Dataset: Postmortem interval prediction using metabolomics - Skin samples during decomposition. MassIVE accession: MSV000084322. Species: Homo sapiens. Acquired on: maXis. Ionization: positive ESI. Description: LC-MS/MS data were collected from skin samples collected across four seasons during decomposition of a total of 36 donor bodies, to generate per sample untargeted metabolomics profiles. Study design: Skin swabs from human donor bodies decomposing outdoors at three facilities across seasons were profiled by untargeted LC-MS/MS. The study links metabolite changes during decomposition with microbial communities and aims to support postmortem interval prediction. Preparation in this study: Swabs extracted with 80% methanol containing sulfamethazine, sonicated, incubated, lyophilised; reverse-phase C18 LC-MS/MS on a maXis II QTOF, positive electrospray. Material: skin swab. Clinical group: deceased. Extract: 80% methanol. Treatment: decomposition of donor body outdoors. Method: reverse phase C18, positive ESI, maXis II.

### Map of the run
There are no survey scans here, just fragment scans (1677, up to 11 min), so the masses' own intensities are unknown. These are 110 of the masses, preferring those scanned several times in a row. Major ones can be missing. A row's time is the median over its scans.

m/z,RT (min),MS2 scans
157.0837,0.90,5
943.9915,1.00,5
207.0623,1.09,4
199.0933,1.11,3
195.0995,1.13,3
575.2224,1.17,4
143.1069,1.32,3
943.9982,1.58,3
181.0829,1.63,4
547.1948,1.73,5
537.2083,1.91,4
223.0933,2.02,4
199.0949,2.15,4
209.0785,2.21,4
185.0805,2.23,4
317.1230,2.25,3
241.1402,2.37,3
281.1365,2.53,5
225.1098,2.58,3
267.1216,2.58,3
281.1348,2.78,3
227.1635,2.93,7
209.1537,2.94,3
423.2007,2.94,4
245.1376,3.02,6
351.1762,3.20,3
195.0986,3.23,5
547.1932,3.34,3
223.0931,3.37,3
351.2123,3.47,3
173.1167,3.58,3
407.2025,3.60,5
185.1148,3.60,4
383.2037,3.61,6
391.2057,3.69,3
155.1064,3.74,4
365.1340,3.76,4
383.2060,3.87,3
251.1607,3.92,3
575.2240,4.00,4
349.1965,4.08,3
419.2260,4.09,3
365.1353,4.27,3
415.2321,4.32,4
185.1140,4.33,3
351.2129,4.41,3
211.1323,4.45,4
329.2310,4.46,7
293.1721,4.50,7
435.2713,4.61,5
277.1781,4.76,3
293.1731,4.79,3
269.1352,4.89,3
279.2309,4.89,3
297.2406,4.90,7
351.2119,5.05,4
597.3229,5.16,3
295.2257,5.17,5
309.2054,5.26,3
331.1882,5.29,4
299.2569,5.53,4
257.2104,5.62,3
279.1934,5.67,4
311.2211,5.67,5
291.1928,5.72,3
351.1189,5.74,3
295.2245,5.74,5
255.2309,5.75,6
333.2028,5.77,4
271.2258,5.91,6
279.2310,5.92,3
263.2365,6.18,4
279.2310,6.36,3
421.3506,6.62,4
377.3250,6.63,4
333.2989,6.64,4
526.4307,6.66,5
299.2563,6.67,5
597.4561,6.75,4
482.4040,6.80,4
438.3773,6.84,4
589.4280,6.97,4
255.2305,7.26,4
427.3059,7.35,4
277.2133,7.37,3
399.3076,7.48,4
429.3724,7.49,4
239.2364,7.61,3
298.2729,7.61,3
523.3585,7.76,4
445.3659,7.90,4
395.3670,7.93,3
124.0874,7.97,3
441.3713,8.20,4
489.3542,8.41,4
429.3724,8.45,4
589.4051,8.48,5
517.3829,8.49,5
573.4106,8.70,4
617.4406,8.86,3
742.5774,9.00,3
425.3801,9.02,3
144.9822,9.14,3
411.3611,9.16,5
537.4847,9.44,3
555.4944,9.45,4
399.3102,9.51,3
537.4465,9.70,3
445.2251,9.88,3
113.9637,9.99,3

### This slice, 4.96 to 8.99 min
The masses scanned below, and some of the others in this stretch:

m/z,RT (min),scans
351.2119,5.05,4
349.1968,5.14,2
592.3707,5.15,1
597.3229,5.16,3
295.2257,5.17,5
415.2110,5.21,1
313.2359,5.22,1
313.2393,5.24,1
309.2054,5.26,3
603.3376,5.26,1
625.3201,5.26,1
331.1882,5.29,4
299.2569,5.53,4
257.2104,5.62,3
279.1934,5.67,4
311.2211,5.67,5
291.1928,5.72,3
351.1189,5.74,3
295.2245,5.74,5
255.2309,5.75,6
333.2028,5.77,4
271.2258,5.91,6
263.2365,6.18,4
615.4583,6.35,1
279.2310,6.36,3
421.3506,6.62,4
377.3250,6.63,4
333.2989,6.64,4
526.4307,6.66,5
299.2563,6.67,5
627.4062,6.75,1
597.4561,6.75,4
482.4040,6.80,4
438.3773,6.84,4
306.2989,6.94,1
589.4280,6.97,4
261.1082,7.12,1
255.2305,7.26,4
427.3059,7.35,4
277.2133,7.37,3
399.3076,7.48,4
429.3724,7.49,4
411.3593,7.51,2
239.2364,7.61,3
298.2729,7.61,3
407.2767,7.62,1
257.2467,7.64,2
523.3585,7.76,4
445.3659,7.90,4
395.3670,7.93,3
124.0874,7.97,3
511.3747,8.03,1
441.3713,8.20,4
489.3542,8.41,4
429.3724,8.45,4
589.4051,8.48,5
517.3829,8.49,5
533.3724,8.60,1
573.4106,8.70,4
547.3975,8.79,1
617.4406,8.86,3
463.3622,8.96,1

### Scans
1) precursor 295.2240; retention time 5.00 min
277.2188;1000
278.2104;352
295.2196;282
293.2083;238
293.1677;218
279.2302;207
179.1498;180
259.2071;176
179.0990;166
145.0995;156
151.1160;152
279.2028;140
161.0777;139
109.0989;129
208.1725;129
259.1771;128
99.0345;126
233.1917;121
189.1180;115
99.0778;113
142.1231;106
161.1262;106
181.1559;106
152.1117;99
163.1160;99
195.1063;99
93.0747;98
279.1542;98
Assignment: Tentative composition C18H31O3+. Some main peaks are unassigned, so the spectrum may be mixed.

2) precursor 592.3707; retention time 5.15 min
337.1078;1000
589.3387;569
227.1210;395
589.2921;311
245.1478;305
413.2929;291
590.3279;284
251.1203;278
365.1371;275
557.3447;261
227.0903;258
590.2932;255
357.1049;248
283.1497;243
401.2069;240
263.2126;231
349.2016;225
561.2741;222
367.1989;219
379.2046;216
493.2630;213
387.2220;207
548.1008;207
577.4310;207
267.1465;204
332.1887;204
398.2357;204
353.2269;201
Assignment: Tentative composition C29H54NO11+. Another ion of the same compound would help confirm this.

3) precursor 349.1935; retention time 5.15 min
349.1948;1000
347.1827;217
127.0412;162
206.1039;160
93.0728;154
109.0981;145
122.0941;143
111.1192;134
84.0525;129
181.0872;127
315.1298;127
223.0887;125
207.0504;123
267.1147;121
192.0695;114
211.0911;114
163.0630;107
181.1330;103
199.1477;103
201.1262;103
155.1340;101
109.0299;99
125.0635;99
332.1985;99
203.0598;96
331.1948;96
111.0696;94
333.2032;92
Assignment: Tentative composition C18H30NaO5+. Another ion of the same compound would help confirm this.

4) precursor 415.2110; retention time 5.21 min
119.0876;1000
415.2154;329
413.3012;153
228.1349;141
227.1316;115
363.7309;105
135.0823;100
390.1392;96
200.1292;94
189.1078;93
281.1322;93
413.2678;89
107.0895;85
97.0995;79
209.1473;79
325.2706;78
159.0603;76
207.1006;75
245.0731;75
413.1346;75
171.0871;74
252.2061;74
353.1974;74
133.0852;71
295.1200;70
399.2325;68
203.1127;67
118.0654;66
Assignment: Tentative composition C22H32NaO6+. Some main peaks are unassigned, so the spectrum may be mixed.

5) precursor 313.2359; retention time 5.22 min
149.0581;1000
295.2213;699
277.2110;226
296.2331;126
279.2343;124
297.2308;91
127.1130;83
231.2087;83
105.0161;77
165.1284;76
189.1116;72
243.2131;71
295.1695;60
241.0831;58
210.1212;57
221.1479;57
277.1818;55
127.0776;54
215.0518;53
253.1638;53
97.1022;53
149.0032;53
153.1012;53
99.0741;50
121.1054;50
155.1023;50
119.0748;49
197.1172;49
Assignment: Tentative composition C18H33O4+.
Peak assignments: 231.2087 C17H27+; 197.1172 C11H17O3+; 189.1116 C9H17O4+; 165.1284 C11H17O+; 149.0581 C9H9O2+; 127.1130 C8H15O+; 97.1022 C7H13+
Ranked candidates for C18H32O4 [M+H]+: 9,10-Dioxo-octadecanoic acid, CCCCCCCCC(=O)C(=O)CCCCCCCC(=O)O (10%); none of these (90%)

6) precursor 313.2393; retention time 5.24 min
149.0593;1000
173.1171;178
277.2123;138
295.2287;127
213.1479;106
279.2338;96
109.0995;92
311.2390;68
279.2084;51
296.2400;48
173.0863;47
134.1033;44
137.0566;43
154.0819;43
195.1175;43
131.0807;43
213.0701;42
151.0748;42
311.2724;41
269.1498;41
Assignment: Likely formula C18H32O4 ([M+H]+, ion C18H33O4+). A better scan would help confirm this.
Peak assignments: 295.2287 C18H31O3+; 213.1479 C12H21O3+; 173.1171 C9H17O3+; 151.0748 C9H11O2+; 149.0593 C9H9O2+; 109.0995 C8H13+

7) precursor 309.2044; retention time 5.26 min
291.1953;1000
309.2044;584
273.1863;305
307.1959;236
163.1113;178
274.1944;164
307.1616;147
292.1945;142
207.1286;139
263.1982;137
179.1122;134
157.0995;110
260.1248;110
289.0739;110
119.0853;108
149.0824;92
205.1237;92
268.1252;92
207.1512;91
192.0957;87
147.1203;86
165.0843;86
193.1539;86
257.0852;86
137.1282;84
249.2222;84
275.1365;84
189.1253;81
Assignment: Tentative composition C18H29O4+.
Peak assignments: 309.2044 precursor; 291.1953 C18H27O3+; 273.1863 C18H25O2+; 263.1982 C17H27O2+; 205.1237 C13H17O2+; 163.1113 C11H15O+; 157.0995 C12H13+; 149.0824 C6H13O4+; 119.0853 C9H11+

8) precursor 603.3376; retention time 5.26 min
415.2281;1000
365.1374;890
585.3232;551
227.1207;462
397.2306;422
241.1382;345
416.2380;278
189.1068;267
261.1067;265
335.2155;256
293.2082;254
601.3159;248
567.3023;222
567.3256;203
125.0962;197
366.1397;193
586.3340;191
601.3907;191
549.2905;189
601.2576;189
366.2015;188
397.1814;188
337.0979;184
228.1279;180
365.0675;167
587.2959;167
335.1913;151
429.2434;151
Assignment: Ion formula C30H51O12+; adduct and structure open. A better scan would help confirm this. Some main peaks are unassigned, so the spectrum may be mixed.

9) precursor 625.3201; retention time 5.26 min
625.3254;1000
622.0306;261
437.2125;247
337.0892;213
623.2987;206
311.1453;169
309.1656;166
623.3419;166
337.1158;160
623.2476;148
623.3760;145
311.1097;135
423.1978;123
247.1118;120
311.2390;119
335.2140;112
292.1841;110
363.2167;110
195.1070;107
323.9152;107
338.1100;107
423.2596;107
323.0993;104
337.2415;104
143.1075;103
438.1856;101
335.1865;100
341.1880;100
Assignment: Tentative composition C30H50NaO12+. Another ion of the same compound would help confirm this.
Peak assignments: 625.3254 precursor; 423.2596 C20H39O9+; 337.1158 C13H21O10+; 323.0993 C12H19O10+; 311.2390 C22H31O+; 143.1075 C8H15O2+

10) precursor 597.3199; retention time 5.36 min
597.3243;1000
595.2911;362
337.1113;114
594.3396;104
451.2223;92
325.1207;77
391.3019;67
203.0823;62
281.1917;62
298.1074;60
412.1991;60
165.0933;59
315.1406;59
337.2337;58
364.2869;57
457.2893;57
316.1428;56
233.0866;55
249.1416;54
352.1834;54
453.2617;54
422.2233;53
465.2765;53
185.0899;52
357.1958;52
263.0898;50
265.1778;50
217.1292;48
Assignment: Losses from the precursor: C5H8O4 to 465.2765. No formula scored well. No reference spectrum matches.

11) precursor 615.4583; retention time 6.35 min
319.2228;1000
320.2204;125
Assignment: Ion formula C36H64NaO6+; adduct and structure open. Likely class: Fatty Acyls.
Peak assignments: 319.2228 C18H32NaO3+

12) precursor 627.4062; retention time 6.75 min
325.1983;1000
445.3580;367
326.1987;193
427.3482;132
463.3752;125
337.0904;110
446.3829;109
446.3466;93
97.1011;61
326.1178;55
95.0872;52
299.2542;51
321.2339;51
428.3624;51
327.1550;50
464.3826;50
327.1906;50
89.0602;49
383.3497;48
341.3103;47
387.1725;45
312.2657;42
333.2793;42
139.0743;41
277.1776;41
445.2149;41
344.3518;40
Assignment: Likely formula C16H30O5 ([2M+Na]+, ion C32H60NaO10+). Likely class: Fatty Acyls. Another ion of the same compound would help confirm this.
Peak assignments: 383.3497 C24H47O3+; 97.1011 C7H13+; 95.0872 C7H11+; 89.0602 C4H9O2+

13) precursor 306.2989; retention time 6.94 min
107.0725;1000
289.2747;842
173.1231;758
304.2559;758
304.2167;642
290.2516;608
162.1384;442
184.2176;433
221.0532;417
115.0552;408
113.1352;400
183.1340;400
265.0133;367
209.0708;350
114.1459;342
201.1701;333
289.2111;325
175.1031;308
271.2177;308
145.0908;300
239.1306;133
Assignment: Tentative composition C17H40NO3+. Another ion of the same compound would help confirm this. Some main peaks are unassigned, so the spectrum may be mixed.

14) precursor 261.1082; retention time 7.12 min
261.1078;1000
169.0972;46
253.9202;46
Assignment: Likely formula C13H18O4 ([M+Na]+, ion C13H18NaO4+). Likely class: Benzene and substituted derivatives. Another ion of the same compound would help confirm this.

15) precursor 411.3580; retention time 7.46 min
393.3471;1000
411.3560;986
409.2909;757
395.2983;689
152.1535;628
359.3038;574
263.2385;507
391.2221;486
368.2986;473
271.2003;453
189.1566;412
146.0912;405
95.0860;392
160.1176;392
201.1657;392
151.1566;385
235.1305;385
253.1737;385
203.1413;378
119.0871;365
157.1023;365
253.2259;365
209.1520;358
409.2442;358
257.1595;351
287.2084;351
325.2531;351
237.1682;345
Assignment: Losses from the precursor: H2O to 393.3471. Fragments with one fitting formula: 95.0860 C7H11+. No formula scored well. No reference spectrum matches.

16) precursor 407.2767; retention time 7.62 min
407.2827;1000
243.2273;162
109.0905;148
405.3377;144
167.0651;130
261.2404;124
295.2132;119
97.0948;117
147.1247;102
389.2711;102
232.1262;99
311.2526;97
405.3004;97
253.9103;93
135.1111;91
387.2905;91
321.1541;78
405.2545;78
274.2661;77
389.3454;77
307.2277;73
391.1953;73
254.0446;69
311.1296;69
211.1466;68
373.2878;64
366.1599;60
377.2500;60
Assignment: Losses from the precursor: H2S to 373.2878. Fragments with one fitting formula: 147.1247 C5H15N4O+. No formula scored well. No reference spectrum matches.

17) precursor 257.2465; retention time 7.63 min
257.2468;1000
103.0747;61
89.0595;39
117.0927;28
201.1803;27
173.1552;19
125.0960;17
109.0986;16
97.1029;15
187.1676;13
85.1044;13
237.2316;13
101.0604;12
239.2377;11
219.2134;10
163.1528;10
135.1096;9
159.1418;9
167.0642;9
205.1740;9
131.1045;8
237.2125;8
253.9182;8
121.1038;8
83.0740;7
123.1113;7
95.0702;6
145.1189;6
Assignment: Ion formula C16H33O2+; adduct and structure open.
Peak assignments: 257.2468 precursor; 239.2377 C16H31O+; 187.1676 C11H23O2+; 173.1552 C10H21O2+; 125.0960 C8H13O+; 117.0927 C6H13O2+; 103.0747 C5H11O2+; 101.0604 C5H9O2+; 97.1029 C7H13+
Ranked candidates for C16H32O2 [M+H]+: Methyl pentadecanoate, CCCCCCCCCCCCCCC(=O)OC (31%); Palmitic acid, CCCCCCCCCCCCCCCC(=O)O (4%); Ethyl myristate, CCCCCCCCCCCCCC(=O)OCC (3%); none of these (62%)

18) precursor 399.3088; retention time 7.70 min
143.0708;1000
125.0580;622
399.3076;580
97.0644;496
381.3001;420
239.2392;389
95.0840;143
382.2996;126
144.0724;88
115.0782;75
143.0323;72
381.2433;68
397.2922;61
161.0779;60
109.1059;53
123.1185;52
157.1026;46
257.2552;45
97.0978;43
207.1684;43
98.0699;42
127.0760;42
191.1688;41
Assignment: Likely formula C23H42O5 ([M+H]+, ion C23H43O5+).
Peak assignments: 399.3076 precursor; 381.3001 C23H41O4+; 239.2392 C16H31O+; 157.1026 C12H13+; 143.0708 C7H11O3+; 143.0323 C6H7O4+; 127.0760 C7H11O2+; 125.0580 C7H9O2+; 123.1185 C9H15+; 97.0644 C6H9O+; 95.0840 C7H11+

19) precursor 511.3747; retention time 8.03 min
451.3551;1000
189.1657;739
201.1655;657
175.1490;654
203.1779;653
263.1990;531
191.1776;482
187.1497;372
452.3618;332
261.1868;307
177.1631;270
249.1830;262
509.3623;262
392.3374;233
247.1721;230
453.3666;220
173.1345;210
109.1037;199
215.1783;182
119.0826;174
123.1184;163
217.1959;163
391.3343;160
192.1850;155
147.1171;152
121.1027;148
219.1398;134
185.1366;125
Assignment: Ion formula C33H51O4+; adduct and structure open. Likely class: Prenol lipids.
Peak assignments: 451.3551 C31H47O2+; 391.3343 C29H43+; 263.1990 C17H27O2+; 261.1868 C17H25O2+; 249.1830 C16H25O2+; 247.1721 C16H23O2+; 219.1398 C14H19O2+; 217.1959 C16H25+; 215.1783 C16H23+; 203.1779 C15H23+; 201.1655 C15H21+; 191.1776 C14H23+; 189.1657 C14H21+; 187.1497 C14H19+; 177.1631 C13H21+; 175.1490 C13H19+; 173.1345 C13H17+; 147.1171 C11H15+; 123.1184 C9H15+; 121.1027 C9H13+

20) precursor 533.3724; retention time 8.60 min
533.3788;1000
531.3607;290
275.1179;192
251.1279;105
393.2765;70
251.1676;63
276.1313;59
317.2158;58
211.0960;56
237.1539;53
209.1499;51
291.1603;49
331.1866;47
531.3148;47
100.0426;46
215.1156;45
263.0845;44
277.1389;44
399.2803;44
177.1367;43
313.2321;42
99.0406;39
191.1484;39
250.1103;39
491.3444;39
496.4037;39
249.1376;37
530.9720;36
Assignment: Formula only (level 4): C29H46F2N6O, [M+H]+.
Peak assignments: 533.3788 precursor; 399.2803 C25H36FN2O+; 393.2765 C20H34FN6O+; 331.1866 C21H25F2O+; 276.1313 C15H16F2N3+; 275.1179 C18H15N2O+; 237.1539 C9H19F2N4O+; 211.0960 C12H11N4+

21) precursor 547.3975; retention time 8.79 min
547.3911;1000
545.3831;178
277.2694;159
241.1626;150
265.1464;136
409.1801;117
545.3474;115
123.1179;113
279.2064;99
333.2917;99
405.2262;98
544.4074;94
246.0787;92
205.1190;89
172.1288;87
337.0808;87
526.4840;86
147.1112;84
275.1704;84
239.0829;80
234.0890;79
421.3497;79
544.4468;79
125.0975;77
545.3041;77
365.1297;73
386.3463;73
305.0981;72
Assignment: Fragments with one fitting formula: 147.1112 C6H15N2O2+, 123.1179 C9H15+. No formula scored well. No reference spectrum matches.

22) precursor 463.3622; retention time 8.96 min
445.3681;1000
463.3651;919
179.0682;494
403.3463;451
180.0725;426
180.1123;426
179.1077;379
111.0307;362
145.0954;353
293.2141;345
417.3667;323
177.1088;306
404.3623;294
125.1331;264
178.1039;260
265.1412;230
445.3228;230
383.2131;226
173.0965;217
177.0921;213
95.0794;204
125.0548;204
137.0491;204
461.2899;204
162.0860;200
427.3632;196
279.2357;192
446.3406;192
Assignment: Losses from the precursor: NH3 to 446.3406, C2H4O2 to 403.3463. Fragments with one fitting formula: 125.1331 C9H17+. No formula scored well. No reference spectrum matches.

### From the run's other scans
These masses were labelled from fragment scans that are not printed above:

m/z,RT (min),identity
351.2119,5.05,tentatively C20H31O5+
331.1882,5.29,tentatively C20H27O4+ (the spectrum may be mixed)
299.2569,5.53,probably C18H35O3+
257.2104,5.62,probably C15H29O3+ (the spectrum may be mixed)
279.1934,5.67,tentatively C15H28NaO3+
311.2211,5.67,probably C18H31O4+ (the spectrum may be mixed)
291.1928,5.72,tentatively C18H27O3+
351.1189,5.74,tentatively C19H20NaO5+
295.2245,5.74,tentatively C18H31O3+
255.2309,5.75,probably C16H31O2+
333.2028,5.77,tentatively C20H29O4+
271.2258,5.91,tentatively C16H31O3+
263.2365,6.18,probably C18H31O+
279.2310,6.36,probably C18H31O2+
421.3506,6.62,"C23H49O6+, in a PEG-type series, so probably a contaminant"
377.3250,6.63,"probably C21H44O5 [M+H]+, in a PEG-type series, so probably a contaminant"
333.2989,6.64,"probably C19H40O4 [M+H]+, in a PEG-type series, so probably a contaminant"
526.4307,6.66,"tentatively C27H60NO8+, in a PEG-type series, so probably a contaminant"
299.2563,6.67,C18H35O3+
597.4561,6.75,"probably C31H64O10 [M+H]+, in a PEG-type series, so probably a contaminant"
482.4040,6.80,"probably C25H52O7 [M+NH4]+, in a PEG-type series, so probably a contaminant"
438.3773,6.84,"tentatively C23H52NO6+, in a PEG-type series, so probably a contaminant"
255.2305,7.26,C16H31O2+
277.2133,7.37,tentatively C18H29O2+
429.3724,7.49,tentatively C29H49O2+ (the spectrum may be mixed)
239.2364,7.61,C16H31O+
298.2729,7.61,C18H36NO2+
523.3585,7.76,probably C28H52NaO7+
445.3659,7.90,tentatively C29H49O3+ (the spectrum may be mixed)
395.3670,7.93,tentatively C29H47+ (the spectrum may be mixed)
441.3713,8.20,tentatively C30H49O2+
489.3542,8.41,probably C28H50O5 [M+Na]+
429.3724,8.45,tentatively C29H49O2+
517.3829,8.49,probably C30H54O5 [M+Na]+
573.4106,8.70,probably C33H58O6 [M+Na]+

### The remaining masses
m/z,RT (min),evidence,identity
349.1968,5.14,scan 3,tentatively C18H30NaO5+
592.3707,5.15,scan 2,tentatively C29H54NO11+
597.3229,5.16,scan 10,unknown
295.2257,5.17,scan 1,tentatively C18H31O3+ (the spectrum may be mixed)
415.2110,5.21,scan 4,tentatively C22H32NaO6+ (the spectrum may be mixed)
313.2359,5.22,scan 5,tentatively C18H33O4+
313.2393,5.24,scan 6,probably C18H32O4 [M+H]+
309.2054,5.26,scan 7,tentatively C18H29O4+
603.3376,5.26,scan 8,probably C30H51O12+ (the spectrum may be mixed)
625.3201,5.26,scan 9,tentatively C30H50NaO12+
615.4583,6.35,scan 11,C36H64NaO6+
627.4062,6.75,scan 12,probably C16H30O5 [2M+Na]+
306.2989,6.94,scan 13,"tentatively C17H40NO3+ (the spectrum may be mixed), in a PEG-type series, so probably a contaminant"
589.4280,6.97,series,"probably an ethoxylated polymer, one of a series with steps of C2H4O"
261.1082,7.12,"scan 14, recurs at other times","probably C13H18O4 [M+Na]+ (perhaps background, or a peak's tail)"
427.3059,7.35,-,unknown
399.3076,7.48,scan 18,probably C23H42O5 [M+H]+
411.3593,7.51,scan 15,unknown
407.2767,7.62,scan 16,unknown
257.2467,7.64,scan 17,C16H33O2+
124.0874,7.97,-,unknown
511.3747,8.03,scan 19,C33H51O4+
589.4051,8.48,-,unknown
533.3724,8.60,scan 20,probably C29H46F2N6O [M+H]+
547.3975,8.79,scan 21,unknown
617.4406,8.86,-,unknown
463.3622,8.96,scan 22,unknown